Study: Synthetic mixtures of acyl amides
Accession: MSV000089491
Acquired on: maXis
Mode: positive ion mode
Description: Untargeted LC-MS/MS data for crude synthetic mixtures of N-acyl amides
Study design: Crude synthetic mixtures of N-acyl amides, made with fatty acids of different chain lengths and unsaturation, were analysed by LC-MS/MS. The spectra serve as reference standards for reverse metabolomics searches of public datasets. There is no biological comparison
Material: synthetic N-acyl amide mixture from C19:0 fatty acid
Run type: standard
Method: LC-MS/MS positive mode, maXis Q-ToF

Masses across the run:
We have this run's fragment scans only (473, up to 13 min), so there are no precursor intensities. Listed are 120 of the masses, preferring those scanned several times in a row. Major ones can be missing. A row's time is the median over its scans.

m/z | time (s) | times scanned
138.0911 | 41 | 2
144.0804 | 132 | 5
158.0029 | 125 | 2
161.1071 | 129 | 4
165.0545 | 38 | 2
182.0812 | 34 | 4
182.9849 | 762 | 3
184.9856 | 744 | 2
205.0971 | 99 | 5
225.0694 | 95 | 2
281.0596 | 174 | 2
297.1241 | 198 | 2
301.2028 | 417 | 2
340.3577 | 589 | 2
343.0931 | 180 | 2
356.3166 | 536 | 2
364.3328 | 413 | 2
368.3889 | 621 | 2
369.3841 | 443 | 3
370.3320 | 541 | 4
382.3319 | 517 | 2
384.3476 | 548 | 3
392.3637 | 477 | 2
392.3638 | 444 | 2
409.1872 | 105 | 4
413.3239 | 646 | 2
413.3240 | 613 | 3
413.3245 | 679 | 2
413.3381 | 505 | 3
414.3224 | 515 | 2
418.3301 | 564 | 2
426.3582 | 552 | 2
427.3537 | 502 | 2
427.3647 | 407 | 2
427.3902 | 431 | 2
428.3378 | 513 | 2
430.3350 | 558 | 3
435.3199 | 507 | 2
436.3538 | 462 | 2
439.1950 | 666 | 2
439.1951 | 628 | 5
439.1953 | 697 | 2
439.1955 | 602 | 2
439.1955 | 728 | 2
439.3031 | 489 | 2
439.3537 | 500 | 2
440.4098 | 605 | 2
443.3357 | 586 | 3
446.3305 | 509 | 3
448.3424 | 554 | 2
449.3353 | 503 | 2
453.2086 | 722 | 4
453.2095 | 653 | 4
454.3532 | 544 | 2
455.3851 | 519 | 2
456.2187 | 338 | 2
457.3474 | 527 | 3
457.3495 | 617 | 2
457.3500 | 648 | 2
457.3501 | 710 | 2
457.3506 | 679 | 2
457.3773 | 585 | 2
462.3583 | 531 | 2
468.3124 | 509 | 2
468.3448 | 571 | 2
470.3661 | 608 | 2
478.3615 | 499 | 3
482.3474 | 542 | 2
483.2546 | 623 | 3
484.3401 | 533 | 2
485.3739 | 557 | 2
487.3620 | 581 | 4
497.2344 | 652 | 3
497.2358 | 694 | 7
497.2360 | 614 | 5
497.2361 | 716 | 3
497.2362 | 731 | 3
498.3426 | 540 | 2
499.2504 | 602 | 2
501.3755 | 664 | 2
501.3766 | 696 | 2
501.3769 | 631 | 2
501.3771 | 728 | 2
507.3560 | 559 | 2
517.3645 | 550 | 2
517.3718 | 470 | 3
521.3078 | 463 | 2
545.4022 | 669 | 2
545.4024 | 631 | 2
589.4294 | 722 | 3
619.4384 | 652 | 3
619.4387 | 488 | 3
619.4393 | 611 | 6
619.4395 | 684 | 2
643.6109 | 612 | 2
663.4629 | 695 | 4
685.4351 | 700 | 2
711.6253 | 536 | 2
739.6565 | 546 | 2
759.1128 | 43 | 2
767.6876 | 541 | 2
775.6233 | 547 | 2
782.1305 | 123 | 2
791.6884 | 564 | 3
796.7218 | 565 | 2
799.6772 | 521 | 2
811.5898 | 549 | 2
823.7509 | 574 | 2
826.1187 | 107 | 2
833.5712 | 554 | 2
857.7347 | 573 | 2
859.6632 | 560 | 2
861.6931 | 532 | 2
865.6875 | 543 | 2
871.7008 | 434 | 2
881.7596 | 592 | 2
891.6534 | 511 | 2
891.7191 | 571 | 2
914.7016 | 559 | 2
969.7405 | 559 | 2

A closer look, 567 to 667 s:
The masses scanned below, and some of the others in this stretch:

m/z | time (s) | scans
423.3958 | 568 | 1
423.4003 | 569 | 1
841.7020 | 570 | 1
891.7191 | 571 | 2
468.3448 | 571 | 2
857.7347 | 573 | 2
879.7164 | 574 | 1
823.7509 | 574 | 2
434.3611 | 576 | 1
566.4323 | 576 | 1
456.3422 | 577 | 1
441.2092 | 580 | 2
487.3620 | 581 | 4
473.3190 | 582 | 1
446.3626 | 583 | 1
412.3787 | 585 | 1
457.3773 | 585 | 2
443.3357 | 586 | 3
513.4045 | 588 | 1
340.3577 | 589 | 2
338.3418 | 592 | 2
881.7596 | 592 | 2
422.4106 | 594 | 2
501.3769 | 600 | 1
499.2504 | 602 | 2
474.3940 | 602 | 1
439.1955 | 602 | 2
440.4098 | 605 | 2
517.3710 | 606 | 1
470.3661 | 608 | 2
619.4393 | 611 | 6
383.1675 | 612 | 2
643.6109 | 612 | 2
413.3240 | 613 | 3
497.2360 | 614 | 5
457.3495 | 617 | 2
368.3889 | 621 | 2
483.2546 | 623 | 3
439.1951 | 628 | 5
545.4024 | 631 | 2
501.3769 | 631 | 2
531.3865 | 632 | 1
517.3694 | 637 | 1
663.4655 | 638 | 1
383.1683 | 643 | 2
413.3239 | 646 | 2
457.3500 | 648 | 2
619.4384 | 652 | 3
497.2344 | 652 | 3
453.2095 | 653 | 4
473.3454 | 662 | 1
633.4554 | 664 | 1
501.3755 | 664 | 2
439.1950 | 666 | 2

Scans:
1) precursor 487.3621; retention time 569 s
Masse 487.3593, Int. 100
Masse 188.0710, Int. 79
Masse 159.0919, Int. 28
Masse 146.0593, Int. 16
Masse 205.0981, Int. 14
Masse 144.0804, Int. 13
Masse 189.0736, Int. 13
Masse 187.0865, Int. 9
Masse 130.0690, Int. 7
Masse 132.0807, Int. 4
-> Low-mass fragments fit 159.0919 C10H11N2+, 144.0804 C10H10N+. Often a marker: 159.0919 (tryptophan immonium); isomers are possible.

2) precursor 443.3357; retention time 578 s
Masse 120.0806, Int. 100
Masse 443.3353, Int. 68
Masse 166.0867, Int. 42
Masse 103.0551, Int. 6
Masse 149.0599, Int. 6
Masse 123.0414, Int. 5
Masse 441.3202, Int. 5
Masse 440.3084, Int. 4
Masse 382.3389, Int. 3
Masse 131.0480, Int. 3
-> Low-mass fragments fit 166.0867 C9H12NO2+, 120.0806 C8H10N+. Often a marker: 120.0806 (phenylalanine immonium); isomers are possible.

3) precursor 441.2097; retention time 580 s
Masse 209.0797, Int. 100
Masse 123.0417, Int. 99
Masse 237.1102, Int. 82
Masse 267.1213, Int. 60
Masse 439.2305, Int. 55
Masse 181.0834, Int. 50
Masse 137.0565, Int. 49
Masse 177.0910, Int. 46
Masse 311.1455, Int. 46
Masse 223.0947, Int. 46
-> Ranked ion formulas (unconfirmed): C20H34NaO9+ 0.17.

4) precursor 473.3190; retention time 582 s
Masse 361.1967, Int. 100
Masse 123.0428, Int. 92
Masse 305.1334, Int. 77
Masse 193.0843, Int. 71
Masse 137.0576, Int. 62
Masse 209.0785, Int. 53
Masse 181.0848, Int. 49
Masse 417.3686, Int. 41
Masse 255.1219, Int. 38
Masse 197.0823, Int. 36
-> Unknown.

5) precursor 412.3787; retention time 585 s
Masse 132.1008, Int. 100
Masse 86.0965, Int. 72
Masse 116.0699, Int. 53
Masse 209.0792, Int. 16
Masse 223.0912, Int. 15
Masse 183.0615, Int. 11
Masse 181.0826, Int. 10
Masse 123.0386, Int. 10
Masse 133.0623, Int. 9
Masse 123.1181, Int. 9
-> Likely formula C25H49NO3 ([M+H]+, ion C25H50NO3+). Class: Carboxylic acids and derivatives.
Peak assignments: 86.0965 = C5H12N+; 116.0699 = C5H10NO2+; 132.1008 = C6H14NO2+
Chance of each structure for C25H49NO3 [M+H]+: 4-methyl-2-(nonadecanoylamino)pentanoic acid, CCCCCCCCCCCCCCCCCCC(=O)NC(CC(C)C)C(=O)O (in silico) (0.11); none of these (0.89)

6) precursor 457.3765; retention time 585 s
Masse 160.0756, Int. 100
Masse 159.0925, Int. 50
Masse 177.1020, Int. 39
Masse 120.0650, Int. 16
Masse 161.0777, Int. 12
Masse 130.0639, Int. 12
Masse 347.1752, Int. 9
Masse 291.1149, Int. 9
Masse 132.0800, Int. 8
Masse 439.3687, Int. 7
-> Likely formula C29H48N2O2 ([M+H]+, ion C29H49N2O2+).
Peak assignments: 130.0639 = C9H8N+; 132.0800 = C9H10N+; 160.0756 = C10H10NO+; 177.1020 = C10H13N2O+; 439.3687 = C29H47N2O+
Chance of each structure for C29H48N2O2 [M+H]+: N-[2-(5-hydroxy-1H-indol-3-yl)ethyl]nonadecanamide, CCCCCCCCCCCCCCCCCCC(=O)NCCc1c[nH]c2ccc(O)cc12 (in silico) (0.23); none of these (0.77)

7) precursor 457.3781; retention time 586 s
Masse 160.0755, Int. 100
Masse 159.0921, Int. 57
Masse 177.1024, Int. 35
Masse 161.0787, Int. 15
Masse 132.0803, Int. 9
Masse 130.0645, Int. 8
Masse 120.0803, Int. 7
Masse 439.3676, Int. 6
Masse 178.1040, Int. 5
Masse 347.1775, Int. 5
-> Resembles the [M+H]+ spectrum of FA 24:1 amide of serotonin (m/z 525.4415); the precursor differs by -C5H8. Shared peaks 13, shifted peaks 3. That gives C29H48N2O2 ([M+H]+). The formula is firmer than the structure.
Peak assignments: 130.0645 = C9H8N+; 132.0803 = C9H10N+; 159.0921 = C10H11N2+; 160.0755 = C10H10NO+; 177.1024 = C10H13N2O+; 439.3676 = C29H47N2O+

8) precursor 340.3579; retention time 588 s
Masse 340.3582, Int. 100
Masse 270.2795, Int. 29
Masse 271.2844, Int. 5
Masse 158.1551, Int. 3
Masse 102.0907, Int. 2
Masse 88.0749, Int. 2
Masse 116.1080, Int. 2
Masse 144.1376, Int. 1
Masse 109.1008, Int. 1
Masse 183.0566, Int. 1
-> The ion is C22H46NO+. This scan alone may not settle the call.
Peak assignments: 88.0749 = C4H10NO+; 102.0907 = C5H12NO+; 109.1008 = C8H13+; 144.1376 = C8H18NO+; 270.2795 = C17H36NO+; 340.3582 = C22H46NO+ precursor

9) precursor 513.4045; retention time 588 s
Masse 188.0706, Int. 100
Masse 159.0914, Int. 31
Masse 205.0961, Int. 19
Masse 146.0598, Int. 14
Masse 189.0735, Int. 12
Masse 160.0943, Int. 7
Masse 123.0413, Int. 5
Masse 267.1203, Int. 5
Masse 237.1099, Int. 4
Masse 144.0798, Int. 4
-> C32H52N2O3, [M+H]+, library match (level 2). SMILES CCCCCCCCCCCCCCCCCCCCC(=O)NC(Cc1c[nH]c2ccccc12)C(=O)O Chain isomers are possible.
Peak assignments: 144.0798 = C10H10N+; 146.0598 = C9H8NO+; 159.0914 = C10H11N2+; 188.0706 = C11H10NO2+; 205.0961 = C11H13N2O2+

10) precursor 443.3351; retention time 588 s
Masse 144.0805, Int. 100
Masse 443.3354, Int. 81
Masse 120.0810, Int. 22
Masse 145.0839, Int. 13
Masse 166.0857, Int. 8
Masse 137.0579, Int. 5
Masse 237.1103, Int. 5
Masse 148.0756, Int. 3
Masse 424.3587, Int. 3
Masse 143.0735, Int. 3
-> Low-mass fragments fit 144.0805 C10H10N+, 120.0810 C8H10N+. Often a marker: 120.0810 (phenylalanine immonium); isomers are possible.

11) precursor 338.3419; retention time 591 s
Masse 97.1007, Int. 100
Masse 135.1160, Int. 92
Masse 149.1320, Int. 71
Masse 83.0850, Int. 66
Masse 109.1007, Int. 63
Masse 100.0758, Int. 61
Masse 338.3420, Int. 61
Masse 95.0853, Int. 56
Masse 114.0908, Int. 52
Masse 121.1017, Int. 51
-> The ion is C22H44NO+. Class: Fatty Acyls.
Peak assignments: 83.0850 = C6H11+; 95.0853 = C7H11+; 97.1007 = C7H13+; 100.0758 = C5H10NO+; 109.1007 = C8H13+; 114.0908 = C6H12NO+; 121.1017 = C9H13+; 135.1160 = C10H15+; 149.1320 = C11H17+; 338.3420 = C22H44NO+ precursor

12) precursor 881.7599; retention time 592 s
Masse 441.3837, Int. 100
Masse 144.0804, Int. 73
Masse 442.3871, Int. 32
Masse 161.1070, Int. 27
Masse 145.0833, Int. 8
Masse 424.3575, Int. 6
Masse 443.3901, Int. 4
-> The ion at 441.3837 would be the monomer if this is a proton-bound dimer. Low-mass fragments fit 161.1070 C10H13N2+, 144.0804 C10H10N+.

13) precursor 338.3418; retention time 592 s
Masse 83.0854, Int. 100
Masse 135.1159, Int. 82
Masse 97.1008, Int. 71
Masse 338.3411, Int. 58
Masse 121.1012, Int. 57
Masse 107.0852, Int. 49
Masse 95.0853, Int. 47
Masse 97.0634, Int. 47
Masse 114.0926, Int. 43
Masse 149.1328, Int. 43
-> The ion is C22H44NO+. Class: Fatty Acyls.
Peak assignments: 83.0854 = C6H11+; 95.0853 = C7H11+; 97.1008 = C7H13+; 107.0852 = C8H11+; 121.1012 = C9H13+; 135.1159 = C10H15+; 149.1328 = C11H17+; 338.3411 = C22H44NO+ precursor

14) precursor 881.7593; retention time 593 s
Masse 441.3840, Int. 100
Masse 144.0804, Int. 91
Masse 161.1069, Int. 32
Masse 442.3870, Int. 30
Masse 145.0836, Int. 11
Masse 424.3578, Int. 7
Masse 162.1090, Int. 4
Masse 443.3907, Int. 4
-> The ion at 441.3840 would be the monomer if this is a proton-bound dimer. Low-mass fragments fit 161.1069 C10H13N2+, 144.0804 C10H10N+.

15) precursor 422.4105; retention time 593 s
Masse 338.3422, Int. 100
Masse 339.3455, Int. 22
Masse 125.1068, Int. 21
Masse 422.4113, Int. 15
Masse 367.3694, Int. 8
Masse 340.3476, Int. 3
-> Ranked ion formulas (unconfirmed): C26H52N3O+ 0.74. Top candidate: [M+H]+ of C26H51N3O. Under C26H52N3O+: peaks explained: 367.3694 C23H47N2O+, 338.3422 C22H44NO+, 125.1068 C7H13N2+.

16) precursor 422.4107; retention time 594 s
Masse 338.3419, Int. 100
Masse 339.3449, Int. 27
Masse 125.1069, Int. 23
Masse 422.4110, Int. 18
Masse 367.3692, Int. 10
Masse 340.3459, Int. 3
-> Ranked ion formulas (unconfirmed): C26H52N3O+ 0.76. Top candidate: [M+H]+ of C26H51N3O. Under C26H52N3O+: assigned ions: 367.3692 C23H47N2O+, 338.3419 C22H44NO+, 125.1069 C7H13N2+.

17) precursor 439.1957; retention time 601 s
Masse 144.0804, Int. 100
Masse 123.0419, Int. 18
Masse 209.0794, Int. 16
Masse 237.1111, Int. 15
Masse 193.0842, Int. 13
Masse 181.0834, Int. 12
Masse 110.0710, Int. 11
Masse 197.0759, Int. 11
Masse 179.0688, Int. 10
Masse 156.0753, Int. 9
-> Low-mass fragments fit 144.0804 C10H10N+, 110.0710 C5H8N3+.

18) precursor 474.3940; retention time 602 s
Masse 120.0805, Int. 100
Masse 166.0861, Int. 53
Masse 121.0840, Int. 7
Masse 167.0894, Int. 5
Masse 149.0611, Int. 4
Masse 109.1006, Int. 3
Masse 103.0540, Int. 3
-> The ion is C30H52NO3+. Class: Carboxylic acids and derivatives.
Peak assignments: 120.0805 = C8H10N+; 166.0861 = C9H12NO2+

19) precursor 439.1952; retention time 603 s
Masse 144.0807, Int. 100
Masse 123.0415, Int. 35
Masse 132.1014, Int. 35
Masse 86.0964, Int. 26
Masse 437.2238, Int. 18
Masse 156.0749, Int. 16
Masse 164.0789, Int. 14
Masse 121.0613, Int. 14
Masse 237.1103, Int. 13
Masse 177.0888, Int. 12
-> Low-mass fragments fit 144.0807 C10H10N+, 86.0964 C5H12N+. Often a marker: 86.0964 (leucine or isoleucine immonium); isomers are possible.

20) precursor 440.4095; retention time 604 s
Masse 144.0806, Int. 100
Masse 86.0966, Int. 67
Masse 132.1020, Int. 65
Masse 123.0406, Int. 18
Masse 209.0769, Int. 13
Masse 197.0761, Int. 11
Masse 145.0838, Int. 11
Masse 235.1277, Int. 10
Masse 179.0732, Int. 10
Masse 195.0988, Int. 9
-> Likely formula C27H53NO3 ([M+H]+, ion C27H54NO3+).

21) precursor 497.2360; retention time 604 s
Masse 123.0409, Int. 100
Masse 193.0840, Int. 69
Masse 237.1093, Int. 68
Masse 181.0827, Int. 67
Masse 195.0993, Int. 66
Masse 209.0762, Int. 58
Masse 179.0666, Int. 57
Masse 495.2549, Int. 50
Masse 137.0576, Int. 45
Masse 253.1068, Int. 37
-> Tentative composition C23H38NaO10+. This scan alone may not settle the call.
Peak assignments: 123.0409 = C5H8NaO2+; 137.0576 = C6H10NaO2+; 179.0666 = C8H12NaO3+; 181.0827 = C8H14NaO3+; 193.0840 = C9H14NaO3+; 195.0993 = C9H16NaO3+; 237.1093 = C11H18NaO4+; 253.1068 = C13H17O5+

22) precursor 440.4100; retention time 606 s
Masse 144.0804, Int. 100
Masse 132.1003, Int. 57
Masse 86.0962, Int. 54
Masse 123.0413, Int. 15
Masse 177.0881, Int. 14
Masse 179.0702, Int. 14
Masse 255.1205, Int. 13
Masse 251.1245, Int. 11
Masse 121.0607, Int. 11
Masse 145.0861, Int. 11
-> Likely formula C27H53NO3 ([M+H]+, ion C27H54NO3+).

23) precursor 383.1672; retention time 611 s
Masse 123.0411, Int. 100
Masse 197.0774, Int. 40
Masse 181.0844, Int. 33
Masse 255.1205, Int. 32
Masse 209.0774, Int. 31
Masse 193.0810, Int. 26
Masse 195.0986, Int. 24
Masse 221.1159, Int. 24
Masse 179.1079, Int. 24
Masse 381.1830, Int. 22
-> Likely formula C17H28O8 ([M+Na]+, ion C17H28NaO8+). This scan alone may not settle the call.
Peak assignments: 123.0411 = C5H8NaO2+; 195.0986 = C9H16NaO3+; 197.0774 = C8H14NaO4+; 209.0774 = C9H14NaO4+; 221.1159 = C13H17O3+; 255.1205 = C11H20NaO5+

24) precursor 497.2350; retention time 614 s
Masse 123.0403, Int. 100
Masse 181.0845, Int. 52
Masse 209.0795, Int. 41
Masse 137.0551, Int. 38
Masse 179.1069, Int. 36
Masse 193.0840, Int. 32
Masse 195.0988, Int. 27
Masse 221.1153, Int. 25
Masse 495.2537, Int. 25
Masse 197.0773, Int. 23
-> Likely formula C23H38O10 ([M+Na]+, ion C23H38NaO10+). This scan alone may not settle the call.
Peak assignments: 179.1069 = C11H15O2+; 193.0840 = C9H14NaO3+; 195.0988 = C9H16NaO3+; 197.0773 = C8H14NaO4+; 209.0795 = C11H13O4+; 221.1153 = C11H18NaO3+

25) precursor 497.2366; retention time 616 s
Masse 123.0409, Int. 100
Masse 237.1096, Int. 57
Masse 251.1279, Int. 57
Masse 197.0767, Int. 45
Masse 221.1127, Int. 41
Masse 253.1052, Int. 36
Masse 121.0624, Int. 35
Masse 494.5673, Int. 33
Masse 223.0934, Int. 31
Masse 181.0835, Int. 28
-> Likely formula C23H38O10 ([M+Na]+, ion C23H38NaO10+). This scan alone may not settle the call.
Peak assignments: 121.0624 = C6H10NaO+; 123.0409 = C5H8NaO2+; 181.0835 = C8H14NaO3+; 223.0934 = C10H16NaO4+; 237.1096 = C11H18NaO4+; 251.1279 = C14H19O4+; 253.1052 = C11H18NaO5+

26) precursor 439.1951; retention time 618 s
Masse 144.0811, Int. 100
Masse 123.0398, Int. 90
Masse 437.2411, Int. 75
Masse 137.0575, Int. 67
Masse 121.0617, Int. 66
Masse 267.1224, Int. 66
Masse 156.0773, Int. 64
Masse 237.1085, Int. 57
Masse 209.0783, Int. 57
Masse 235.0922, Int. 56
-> Low-mass fragments fit 144.0811 C10H10N+.

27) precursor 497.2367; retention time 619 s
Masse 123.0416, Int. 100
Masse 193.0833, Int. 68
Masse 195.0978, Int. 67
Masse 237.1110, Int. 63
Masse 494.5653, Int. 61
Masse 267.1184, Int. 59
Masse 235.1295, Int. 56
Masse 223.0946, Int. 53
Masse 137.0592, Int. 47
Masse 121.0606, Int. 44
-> Likely formula C23H38O10 ([M+Na]+, ion C23H38NaO10+). This scan alone may not settle the call.
Peak assignments: 123.0416 = C5H8NaO2+; 137.0592 = C8H9O2+; 193.0833 = C9H14NaO3+; 195.0978 = C9H16NaO3+; 223.0946 = C10H16NaO4+; 235.1295 = C12H20NaO3+; 237.1110 = C13H17O4+; 267.1184 = C12H20NaO5+

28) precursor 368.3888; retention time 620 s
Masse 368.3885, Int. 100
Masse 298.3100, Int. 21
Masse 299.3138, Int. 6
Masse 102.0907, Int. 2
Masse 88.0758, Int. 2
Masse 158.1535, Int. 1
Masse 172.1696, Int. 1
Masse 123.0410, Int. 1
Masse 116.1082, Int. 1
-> Likely formula C24H49NO ([M+H]+, ion C24H50NO+). Class: Fatty Acyls.
Peak assignments: 88.0758 = C4H10NO+; 102.0907 = C5H12NO+; 158.1535 = C9H20NO+; 298.3100 = C19H40NO+; 368.3885 = C24H50NO+ precursor
Chance of each structure for C24H49NO [M+H]+: amylamine-C19:0, CCCCCCCCCCCCCCCCCCC(=O)NCCCCC (0.13); CCCCCCCCCCCCCCCCCCC(=O)NCCC(C)C (in silico) (0.04); CCCCCCCCCCCCCCCCCCC(=O)NCC(C)CC (in silico) (0.03); none of these (0.80)

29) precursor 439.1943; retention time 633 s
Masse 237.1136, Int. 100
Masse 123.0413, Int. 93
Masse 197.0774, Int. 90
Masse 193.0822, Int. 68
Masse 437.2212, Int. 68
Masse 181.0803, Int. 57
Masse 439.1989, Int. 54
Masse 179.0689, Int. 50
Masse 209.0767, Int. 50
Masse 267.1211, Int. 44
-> No annotation.

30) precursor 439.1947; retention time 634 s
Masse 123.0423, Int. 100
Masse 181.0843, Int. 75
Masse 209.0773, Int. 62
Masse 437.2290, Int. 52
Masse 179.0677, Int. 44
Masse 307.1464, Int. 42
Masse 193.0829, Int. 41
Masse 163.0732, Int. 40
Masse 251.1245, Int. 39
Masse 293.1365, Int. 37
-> Mass differences fit C6H10O4 to 293.1365.

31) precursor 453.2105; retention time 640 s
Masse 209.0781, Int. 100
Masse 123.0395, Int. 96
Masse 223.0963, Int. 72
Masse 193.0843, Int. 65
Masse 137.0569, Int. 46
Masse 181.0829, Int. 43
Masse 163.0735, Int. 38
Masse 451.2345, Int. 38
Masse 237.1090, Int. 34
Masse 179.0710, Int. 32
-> Likely formula C21H34O9 ([M+Na]+, ion C21H34NaO9+).
Peak assignments: 137.0569 = C6H10NaO2+; 163.0735 = C8H12NaO2+; 181.0829 = C8H14NaO3+; 209.0781 = C9H14NaO4+; 223.0963 = C12H15O4+; 237.1090 = C11H18NaO4+

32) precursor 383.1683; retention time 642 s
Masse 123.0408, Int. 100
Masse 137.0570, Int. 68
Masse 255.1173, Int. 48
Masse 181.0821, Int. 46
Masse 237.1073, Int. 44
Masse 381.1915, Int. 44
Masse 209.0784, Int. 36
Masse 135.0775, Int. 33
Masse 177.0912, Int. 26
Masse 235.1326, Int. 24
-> Likely formula C17H28O8 ([M+Na]+, ion C17H28NaO8+). This scan alone may not settle the call.
Peak assignments: 123.0408 = C5H8NaO2+; 135.0775 = C7H12NaO+; 137.0570 = C6H10NaO2+; 177.0912 = C11H13O2+; 209.0784 = C9H14NaO4+; 235.1326 = C14H19O3+

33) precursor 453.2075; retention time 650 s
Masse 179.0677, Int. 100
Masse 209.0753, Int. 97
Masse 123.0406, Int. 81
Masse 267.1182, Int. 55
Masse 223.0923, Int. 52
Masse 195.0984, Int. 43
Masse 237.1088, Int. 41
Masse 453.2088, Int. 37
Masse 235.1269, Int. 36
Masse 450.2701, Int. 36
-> Tentative composition C21H34NaO9+. This scan alone may not settle the call.
Peak assignments: 123.0406 = C5H8NaO2+; 179.0677 = C8H12NaO3+; 195.0984 = C9H16NaO3+; 237.1088 = C11H18NaO4+; 453.2088 = C21H34NaO9+ precursor

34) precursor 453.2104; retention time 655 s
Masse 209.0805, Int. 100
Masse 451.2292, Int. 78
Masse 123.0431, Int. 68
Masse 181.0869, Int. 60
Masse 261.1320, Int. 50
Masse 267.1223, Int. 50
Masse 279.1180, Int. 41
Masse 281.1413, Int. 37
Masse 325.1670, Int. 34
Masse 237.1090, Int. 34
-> Tentative composition C21H34NaO9+.
Peak assignments: 123.0431 = C7H7O2+; 209.0805 = C11H13O4+; 237.1090 = C11H18NaO4+; 261.1320 = C12H21O6+; 267.1223 = C14H19O5+

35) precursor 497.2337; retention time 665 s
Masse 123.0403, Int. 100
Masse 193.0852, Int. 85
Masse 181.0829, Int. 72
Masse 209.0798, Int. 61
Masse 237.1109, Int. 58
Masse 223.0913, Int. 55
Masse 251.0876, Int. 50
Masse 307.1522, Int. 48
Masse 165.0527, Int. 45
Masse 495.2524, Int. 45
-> Likely formula C23H38O10 ([M+Na]+, ion C23H38NaO10+). This scan alone may not settle the call.
Peak assignments: 165.0527 = C7H10NaO3+; 181.0829 = C8H14NaO3+; 193.0852 = C11H13O3+; 209.0798 = C11H13O4+; 237.1109 = C13H17O4+; 251.0876 = C11H16NaO5+

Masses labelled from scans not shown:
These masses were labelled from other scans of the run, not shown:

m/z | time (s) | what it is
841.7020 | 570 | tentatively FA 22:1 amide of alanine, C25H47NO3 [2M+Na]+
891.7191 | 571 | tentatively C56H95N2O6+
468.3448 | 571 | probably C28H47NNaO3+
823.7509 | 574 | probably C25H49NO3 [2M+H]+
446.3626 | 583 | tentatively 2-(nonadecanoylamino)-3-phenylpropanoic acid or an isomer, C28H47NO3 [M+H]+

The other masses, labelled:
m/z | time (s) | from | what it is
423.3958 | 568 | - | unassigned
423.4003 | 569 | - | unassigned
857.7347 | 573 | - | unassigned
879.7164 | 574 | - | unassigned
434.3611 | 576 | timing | probably [M+Na]+ of the molecule that gives 823.7509 (C25H49NO3)
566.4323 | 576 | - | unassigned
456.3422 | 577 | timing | probably [M+2Na-H]+ of the molecule that gives 823.7509 (C25H49NO3)
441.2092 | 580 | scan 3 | unassigned
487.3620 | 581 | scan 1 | unassigned
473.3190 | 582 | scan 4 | unassigned
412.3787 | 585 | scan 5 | probably C25H49NO3 [M+H]+
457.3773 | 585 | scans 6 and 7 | probably C29H48N2O2 [M+H]+
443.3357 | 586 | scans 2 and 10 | unassigned
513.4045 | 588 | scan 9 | putatively CCCCCCCCCCCCCCCCCCCCC(=O)NC(Cc1c[nH]c2ccccc12)C(=O)O or an isomer, C32H52N2O3 [M+H]+
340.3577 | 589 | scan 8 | probably C22H46NO+
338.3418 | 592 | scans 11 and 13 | C22H44NO+
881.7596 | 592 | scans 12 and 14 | unassigned
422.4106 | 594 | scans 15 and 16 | unassigned
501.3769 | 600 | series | likely an ethoxylated polymer, one of a series 44.026 Da apart in neutral mass
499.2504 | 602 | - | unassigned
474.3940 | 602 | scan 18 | C30H52NO3+
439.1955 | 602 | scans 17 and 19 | unassigned
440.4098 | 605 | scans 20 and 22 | probably C27H53NO3 [M+H]+
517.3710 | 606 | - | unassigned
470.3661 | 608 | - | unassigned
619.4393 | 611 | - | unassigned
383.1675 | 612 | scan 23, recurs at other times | probably C17H28O8 [M+Na]+ (perhaps background, or a peak's tail)
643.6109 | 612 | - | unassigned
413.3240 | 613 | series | likely an ethoxylated polymer, one of a series 44.026 Da apart in neutral mass
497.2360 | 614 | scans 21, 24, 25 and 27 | probably C23H38O10 [M+Na]+
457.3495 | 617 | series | likely an ethoxylated polymer, one of a series 44.026 Da apart in neutral mass
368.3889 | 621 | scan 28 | probably C24H49NO [M+H]+
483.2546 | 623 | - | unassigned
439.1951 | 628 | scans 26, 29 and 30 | unassigned
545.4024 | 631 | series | likely an ethoxylated polymer, one of a series 44.026 Da apart in neutral mass
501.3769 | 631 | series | likely an ethoxylated polymer, one of a series 44.026 Da apart in neutral mass
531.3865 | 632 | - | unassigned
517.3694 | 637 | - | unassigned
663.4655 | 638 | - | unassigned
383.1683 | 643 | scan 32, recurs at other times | probably C17H28O8 [M+Na]+ (perhaps background, or a peak's tail)
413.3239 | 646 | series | likely an ethoxylated polymer, one of a series 44.026 Da apart in neutral mass
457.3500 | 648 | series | likely an ethoxylated polymer, one of a series 44.026 Da apart in neutral mass
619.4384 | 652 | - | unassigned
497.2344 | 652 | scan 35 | probably C23H38O10 [M+Na]+
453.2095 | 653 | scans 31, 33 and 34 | probably C21H34O9 [M+Na]+
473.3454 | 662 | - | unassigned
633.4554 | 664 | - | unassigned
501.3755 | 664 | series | likely an ethoxylated polymer, one of a series 44.026 Da apart in neutral mass
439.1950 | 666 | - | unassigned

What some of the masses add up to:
- At 574 s, 3 masses probably come from one molecule, C25H49NO3: 823.7509 [2M+H]+, 434.3611 [M+Na]+ and 456.3422 [M+2Na-H]+.